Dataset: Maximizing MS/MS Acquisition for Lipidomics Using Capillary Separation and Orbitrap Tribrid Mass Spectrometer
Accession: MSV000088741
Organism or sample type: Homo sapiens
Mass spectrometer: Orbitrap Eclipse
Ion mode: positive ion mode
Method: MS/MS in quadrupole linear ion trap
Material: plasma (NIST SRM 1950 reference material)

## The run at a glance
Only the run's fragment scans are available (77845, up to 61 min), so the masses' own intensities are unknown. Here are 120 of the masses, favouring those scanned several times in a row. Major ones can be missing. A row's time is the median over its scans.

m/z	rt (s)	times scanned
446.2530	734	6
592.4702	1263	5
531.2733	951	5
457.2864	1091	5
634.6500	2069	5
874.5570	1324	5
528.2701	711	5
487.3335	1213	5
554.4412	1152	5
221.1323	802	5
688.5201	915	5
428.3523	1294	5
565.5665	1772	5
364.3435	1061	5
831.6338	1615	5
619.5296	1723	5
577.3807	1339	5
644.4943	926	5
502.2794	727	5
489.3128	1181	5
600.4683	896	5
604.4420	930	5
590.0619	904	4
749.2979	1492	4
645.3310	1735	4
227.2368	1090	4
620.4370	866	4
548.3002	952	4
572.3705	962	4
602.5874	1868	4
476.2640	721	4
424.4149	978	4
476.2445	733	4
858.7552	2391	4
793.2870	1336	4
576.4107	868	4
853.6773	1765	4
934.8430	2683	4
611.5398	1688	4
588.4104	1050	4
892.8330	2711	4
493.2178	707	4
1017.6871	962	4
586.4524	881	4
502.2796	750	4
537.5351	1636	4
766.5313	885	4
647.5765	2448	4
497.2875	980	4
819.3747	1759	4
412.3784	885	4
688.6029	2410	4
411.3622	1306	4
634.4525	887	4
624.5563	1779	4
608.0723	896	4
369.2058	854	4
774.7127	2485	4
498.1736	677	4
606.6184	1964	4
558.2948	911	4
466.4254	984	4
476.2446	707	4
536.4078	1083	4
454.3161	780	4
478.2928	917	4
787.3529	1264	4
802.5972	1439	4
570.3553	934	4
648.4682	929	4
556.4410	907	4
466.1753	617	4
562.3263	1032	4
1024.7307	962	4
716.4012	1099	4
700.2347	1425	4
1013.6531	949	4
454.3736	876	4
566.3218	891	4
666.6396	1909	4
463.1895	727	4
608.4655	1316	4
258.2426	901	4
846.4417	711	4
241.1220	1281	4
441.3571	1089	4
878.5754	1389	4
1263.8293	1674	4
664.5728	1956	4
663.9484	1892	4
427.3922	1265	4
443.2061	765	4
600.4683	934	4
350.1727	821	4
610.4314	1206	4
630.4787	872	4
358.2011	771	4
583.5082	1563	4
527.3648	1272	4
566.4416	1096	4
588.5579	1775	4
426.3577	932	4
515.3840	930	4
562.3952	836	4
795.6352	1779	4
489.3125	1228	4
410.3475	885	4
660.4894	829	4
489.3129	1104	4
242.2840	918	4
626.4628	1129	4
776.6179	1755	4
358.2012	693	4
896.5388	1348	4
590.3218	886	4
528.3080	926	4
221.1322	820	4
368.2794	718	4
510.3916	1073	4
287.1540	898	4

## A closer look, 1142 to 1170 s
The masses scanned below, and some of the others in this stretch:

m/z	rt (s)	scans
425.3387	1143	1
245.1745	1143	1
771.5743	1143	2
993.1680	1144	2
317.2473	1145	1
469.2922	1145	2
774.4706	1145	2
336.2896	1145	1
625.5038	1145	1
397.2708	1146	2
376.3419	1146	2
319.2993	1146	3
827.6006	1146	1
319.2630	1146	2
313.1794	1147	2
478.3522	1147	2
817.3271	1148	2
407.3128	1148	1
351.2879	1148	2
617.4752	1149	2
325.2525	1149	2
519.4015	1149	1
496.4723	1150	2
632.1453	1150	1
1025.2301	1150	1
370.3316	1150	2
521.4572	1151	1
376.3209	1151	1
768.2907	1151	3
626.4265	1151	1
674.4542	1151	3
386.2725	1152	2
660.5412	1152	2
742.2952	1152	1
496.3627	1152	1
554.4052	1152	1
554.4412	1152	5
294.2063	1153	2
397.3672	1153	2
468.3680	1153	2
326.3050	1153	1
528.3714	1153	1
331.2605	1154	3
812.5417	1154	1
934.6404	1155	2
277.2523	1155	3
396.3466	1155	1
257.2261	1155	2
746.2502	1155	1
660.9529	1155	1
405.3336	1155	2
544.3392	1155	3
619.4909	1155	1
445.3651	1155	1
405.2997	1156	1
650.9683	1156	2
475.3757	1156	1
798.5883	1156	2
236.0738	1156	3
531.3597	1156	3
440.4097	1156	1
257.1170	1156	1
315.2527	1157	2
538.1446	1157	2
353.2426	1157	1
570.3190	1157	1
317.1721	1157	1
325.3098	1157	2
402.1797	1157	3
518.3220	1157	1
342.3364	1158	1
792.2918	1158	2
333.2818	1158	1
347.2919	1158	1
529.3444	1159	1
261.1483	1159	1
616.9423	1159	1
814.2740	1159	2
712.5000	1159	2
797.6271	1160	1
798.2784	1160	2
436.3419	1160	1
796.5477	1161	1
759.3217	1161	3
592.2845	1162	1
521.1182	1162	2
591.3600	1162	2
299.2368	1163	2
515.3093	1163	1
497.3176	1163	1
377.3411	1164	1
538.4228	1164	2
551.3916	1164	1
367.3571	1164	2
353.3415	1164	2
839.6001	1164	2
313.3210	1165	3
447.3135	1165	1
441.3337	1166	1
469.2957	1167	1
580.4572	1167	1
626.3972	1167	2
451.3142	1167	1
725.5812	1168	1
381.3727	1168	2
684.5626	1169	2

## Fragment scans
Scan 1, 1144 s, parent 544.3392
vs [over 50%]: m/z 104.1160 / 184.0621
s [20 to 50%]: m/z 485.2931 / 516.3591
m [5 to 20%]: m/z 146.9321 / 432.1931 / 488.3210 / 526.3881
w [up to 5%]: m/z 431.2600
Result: Ion formula probably C28H51NO7P+. This scan alone may not settle the call.

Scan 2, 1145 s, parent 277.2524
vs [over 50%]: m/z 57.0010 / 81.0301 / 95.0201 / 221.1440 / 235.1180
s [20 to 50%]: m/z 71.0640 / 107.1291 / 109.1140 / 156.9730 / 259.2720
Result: Unassigned.

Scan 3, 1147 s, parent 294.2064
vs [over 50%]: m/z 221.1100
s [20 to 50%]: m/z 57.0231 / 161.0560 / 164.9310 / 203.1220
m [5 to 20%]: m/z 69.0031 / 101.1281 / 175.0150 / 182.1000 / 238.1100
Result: Ion formula probably C17H28NO3+. Some main peaks are unassigned, so the spectrum may be mixed.

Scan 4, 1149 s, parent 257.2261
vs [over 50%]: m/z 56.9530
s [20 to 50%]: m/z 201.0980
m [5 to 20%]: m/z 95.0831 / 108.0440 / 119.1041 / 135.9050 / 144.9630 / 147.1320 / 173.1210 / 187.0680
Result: No confident match or formula.

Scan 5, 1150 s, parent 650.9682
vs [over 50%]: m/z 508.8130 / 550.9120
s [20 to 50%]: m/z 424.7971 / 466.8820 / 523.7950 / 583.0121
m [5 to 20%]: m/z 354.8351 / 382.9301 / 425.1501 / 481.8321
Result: Likely inorganic or metal-containing ion.

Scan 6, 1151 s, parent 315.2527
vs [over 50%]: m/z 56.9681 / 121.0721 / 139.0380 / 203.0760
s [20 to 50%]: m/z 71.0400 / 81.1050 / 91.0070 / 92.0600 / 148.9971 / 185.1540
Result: Ion formula probably C18H35O4+. Some main peaks are unassigned, so the spectrum may be mixed.

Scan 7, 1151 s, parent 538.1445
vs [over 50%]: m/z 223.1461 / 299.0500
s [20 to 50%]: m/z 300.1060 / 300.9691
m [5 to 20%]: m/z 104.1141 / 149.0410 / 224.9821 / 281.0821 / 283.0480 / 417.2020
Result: Likely siloxane background ion. This scan alone may not settle the call.

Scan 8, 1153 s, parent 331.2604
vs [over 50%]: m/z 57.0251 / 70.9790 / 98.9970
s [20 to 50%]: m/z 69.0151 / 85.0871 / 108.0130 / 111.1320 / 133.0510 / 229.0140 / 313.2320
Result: Ion formula probably C20H36NaO2+. This ion alone may not settle the call. Some main peaks are unassigned, so the spectrum may be mixed.

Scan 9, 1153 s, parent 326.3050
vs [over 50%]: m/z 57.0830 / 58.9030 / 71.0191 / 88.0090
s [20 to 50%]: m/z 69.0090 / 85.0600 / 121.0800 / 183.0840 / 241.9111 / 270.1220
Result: Ion formula probably C20H40NO2+.

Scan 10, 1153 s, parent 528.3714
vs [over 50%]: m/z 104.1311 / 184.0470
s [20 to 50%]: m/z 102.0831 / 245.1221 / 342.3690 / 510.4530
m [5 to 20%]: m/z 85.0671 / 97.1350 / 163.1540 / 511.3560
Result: Ion formula probably C29H54NO5S+. This ion alone may not settle the call. Some main peaks are unassigned, so the spectrum may be mixed.

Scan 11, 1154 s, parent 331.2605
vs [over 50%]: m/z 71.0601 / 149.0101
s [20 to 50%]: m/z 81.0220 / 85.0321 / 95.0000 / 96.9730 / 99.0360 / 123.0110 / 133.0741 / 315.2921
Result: Ion formula probably C20H36NaO2+. This ion alone may not settle the call. Some main peaks are unassigned, so the spectrum may be mixed.

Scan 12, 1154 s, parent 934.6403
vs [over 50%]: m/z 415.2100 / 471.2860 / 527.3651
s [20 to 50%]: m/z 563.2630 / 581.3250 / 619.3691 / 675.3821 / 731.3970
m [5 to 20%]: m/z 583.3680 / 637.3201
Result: Ion formula probably C56H88NO10+. This scan alone may not settle the call.
Peak assignments:
619.3691 C34H53NO9+•
583.3680 C31H53NO9+•
563.2630 C33H39O8+
415.2100 C24H31O6+

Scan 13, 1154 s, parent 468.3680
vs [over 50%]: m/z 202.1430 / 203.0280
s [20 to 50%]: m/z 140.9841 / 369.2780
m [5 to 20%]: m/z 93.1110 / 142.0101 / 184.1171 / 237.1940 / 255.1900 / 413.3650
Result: Ion formula probably C27H50NO5+.

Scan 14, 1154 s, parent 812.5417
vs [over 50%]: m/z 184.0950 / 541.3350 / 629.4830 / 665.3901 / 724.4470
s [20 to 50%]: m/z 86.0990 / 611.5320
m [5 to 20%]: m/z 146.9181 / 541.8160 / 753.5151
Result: Ion formula probably C42H80NNaO10P+. This ion alone may not settle the call.

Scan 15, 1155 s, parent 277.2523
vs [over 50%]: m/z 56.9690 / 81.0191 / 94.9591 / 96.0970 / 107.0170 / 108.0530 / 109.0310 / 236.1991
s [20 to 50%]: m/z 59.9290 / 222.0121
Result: Composition C19H33O+; not identified further. This scan alone may not settle the call. Some main peaks are unassigned, so the spectrum may be mixed.

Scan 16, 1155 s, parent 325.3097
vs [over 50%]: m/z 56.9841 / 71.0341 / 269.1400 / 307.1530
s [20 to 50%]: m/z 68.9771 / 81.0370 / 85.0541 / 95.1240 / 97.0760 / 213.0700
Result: Unassigned.

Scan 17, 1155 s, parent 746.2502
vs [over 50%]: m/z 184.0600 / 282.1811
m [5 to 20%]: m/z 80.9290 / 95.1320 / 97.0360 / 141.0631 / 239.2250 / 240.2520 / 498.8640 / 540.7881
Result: Ion formula probably C32H44NO19+.
Peak assignments:
282.1811 C16H26O4+•
184.0600 C8H10NO4+

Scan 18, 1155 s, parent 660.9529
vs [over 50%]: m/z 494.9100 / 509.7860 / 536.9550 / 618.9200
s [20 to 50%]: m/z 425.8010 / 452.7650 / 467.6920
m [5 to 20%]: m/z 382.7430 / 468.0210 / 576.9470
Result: Likely inorganic or metal-containing ion.

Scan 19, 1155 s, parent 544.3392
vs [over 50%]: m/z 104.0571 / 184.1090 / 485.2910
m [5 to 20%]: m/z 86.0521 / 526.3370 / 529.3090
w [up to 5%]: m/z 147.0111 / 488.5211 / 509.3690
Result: Ion formula probably C28H51NO7P+. This scan alone may not settle the call.

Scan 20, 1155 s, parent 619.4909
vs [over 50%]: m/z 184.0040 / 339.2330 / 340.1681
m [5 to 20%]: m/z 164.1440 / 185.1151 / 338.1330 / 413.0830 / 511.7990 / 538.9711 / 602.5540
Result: Ion formula probably C36H68NaO6+. This scan alone may not settle the call.

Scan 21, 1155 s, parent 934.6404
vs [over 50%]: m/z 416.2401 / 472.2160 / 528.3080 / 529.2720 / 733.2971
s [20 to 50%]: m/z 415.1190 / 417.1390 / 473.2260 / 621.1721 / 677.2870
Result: Ion formula probably C56H88NO10+. This scan alone may not settle the call.

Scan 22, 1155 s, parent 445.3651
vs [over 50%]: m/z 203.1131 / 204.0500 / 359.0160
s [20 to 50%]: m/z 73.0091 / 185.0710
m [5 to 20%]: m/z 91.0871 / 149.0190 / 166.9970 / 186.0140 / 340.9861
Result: Ion formula probably C27H50NaO3+. This ion alone may not settle the call. Some main peaks are unassigned, so the spectrum may be mixed.

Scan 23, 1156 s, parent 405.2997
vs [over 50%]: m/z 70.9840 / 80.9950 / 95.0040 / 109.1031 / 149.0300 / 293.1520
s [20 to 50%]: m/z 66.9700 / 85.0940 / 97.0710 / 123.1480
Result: Composition C25H41O4+; not identified further. This scan alone may not settle the call.

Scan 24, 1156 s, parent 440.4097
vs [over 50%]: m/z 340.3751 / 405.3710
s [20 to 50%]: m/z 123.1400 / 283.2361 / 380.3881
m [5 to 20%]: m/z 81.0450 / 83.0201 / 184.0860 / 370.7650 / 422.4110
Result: Ion formula probably C27H54NO3+.

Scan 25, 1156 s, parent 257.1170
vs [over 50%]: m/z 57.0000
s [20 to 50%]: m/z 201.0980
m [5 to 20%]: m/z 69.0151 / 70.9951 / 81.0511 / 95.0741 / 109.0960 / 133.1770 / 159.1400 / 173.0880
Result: Precursor loses H3PO4 to 159.1400.

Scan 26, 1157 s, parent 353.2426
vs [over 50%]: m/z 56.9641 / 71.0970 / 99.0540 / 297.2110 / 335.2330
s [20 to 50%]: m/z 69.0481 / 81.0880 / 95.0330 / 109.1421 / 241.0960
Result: No confident match or formula.

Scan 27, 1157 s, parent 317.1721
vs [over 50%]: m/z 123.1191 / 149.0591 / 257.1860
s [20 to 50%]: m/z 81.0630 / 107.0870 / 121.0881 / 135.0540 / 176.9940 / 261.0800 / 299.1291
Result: Ion formula probably C17H26NaO4+.

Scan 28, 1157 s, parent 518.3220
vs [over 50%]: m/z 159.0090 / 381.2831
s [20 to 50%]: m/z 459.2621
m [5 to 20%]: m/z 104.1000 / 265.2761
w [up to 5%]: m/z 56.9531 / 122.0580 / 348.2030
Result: Ion formula probably C24H50NNaO7P+. This scan alone may not settle the call.

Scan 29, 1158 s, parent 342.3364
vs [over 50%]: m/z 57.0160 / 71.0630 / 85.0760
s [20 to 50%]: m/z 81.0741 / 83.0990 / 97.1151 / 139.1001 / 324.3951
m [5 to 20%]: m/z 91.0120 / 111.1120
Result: Composition C21H44NO2+; not identified further. This scan alone may not settle the call. Some main peaks are unassigned, so the spectrum may be mixed.

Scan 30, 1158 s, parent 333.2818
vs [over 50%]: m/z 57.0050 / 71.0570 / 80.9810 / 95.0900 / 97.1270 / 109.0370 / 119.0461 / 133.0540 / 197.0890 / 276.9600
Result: Unknown.

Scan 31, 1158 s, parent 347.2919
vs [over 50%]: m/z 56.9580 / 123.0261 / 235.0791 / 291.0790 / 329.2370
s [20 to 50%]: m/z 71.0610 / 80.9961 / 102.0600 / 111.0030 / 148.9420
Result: Ion formula probably C21H40NaO2+. This ion alone may not settle the call.

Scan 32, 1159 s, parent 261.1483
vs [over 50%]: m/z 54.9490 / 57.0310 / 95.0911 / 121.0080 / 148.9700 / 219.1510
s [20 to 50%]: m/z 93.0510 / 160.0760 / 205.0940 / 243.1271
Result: Unassigned.

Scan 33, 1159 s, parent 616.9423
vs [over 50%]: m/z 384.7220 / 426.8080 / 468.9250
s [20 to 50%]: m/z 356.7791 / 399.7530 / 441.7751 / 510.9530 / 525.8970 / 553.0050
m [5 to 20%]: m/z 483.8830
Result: Likely inorganic or metal-containing ion.

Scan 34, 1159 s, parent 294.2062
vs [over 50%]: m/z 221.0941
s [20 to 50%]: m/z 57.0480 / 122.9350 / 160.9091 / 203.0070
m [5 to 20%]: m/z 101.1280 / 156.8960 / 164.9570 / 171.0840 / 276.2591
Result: Ion formula probably C17H28NO3+. This scan alone may not settle the call. Some main peaks are unassigned, so the spectrum may be mixed.

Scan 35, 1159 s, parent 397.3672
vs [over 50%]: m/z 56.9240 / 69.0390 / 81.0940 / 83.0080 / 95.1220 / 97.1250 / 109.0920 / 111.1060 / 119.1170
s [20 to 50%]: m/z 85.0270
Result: Not annotated.

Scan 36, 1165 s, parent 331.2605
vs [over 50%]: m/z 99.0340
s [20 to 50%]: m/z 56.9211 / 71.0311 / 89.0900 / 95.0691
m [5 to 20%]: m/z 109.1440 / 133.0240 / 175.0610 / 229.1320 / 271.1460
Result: Ion formula probably C20H36NaO2+. This ion alone may not settle the call. Some main peaks are unassigned, so the spectrum may be mixed.

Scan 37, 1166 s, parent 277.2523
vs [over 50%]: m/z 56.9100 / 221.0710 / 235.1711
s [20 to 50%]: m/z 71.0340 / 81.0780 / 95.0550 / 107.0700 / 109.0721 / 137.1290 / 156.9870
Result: Composition C19H33O+; not identified further. This scan alone may not settle the call. Some main peaks are unassigned, so the spectrum may be mixed.

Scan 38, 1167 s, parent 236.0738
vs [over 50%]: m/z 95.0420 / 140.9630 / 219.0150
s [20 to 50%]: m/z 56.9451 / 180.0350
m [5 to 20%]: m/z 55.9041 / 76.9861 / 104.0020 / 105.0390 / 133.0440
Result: Ion formula probably C12H14NO2S+. This scan alone may not settle the call. Some main peaks are unassigned, so the spectrum may be mixed.

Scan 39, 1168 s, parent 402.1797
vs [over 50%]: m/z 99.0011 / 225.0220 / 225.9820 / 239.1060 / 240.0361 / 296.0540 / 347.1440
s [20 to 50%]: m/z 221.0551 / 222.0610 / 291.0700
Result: Unknown.

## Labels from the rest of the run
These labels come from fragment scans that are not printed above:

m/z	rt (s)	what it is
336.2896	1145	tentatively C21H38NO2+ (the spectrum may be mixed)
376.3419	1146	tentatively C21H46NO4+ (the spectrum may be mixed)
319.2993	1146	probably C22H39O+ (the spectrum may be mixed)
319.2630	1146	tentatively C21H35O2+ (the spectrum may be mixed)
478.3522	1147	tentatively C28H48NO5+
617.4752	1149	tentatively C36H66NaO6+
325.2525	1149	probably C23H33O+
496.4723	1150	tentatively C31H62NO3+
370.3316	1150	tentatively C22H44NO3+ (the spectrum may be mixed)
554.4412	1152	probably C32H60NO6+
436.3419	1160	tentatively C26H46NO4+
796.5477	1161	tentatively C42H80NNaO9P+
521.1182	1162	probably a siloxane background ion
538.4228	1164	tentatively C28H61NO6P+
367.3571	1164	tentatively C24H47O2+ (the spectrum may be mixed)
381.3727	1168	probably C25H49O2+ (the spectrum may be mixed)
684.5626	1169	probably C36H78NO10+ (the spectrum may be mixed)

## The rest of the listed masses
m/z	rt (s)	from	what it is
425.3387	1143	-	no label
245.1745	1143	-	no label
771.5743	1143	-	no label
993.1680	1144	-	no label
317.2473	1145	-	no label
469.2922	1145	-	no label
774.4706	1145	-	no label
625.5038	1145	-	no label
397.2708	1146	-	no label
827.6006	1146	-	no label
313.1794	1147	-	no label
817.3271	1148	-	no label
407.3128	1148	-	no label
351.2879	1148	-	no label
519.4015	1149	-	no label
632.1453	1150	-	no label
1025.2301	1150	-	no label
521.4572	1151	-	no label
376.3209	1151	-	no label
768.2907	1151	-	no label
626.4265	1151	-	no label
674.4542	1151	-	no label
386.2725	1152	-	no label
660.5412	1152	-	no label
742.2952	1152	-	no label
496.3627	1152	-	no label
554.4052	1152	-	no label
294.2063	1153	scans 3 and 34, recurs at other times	tentatively C17H28NO3+ (the spectrum may be mixed) (perhaps background, or a peak's tail)
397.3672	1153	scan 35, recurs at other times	no label (perhaps background, or a peak's tail)
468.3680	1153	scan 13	tentatively C27H50NO5+
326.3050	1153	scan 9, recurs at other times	tentatively C20H40NO2+ (perhaps background, or a peak's tail)
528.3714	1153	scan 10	tentatively C29H54NO5S+ (the spectrum may be mixed)
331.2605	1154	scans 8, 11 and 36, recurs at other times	tentatively C20H36NaO2+ (the spectrum may be mixed) (perhaps background, or a peak's tail)
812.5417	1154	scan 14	tentatively C42H80NNaO10P+
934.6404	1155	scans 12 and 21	tentatively C56H88NO10+
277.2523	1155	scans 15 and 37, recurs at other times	probably C19H33O+ (the spectrum may be mixed) (perhaps background, or a peak's tail)
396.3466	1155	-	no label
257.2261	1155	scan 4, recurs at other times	no label (perhaps background, or a peak's tail)
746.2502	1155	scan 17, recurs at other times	tentatively C32H44NO19+ (perhaps background, or a peak's tail)
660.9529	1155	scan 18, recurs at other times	probably an inorganic or metal-containing ion (perhaps background, or a peak's tail)
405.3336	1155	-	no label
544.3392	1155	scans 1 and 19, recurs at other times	tentatively C28H51NO7P+ (perhaps background, or a peak's tail)
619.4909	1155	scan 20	tentatively C36H68NaO6+
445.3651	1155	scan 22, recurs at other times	tentatively C27H50NaO3+ (the spectrum may be mixed) (perhaps background, or a peak's tail)
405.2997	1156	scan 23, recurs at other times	probably C25H41O4+ (perhaps background, or a peak's tail)
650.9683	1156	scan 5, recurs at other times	probably an inorganic or metal-containing ion (perhaps background, or a peak's tail)
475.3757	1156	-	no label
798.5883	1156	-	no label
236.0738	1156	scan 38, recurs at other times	tentatively C12H14NO2S+ (the spectrum may be mixed) (perhaps background, or a peak's tail)
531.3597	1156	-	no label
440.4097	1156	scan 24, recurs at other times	tentatively C27H54NO3+ (perhaps background, or a peak's tail)
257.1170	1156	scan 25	no label
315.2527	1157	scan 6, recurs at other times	tentatively C18H35O4+ (the spectrum may be mixed) (perhaps background, or a peak's tail)
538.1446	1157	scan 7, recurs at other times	probably a siloxane background ion (perhaps background, or a peak's tail)
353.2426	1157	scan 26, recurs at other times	no label (perhaps background, or a peak's tail)
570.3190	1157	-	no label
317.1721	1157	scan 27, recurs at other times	tentatively C17H26NaO4+ (perhaps background, or a peak's tail)
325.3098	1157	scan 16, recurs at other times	no label (perhaps background, or a peak's tail)
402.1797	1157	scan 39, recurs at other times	no label (perhaps background, or a peak's tail)
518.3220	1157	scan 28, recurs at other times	tentatively C24H50NNaO7P+ (perhaps background, or a peak's tail)
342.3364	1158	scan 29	probably C21H44NO2+ (the spectrum may be mixed)
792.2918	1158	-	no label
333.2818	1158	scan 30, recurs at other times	no label (perhaps background, or a peak's tail)
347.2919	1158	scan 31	tentatively C21H40NaO2+
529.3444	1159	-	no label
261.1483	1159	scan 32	no label
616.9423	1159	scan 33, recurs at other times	probably an inorganic or metal-containing ion (perhaps background, or a peak's tail)
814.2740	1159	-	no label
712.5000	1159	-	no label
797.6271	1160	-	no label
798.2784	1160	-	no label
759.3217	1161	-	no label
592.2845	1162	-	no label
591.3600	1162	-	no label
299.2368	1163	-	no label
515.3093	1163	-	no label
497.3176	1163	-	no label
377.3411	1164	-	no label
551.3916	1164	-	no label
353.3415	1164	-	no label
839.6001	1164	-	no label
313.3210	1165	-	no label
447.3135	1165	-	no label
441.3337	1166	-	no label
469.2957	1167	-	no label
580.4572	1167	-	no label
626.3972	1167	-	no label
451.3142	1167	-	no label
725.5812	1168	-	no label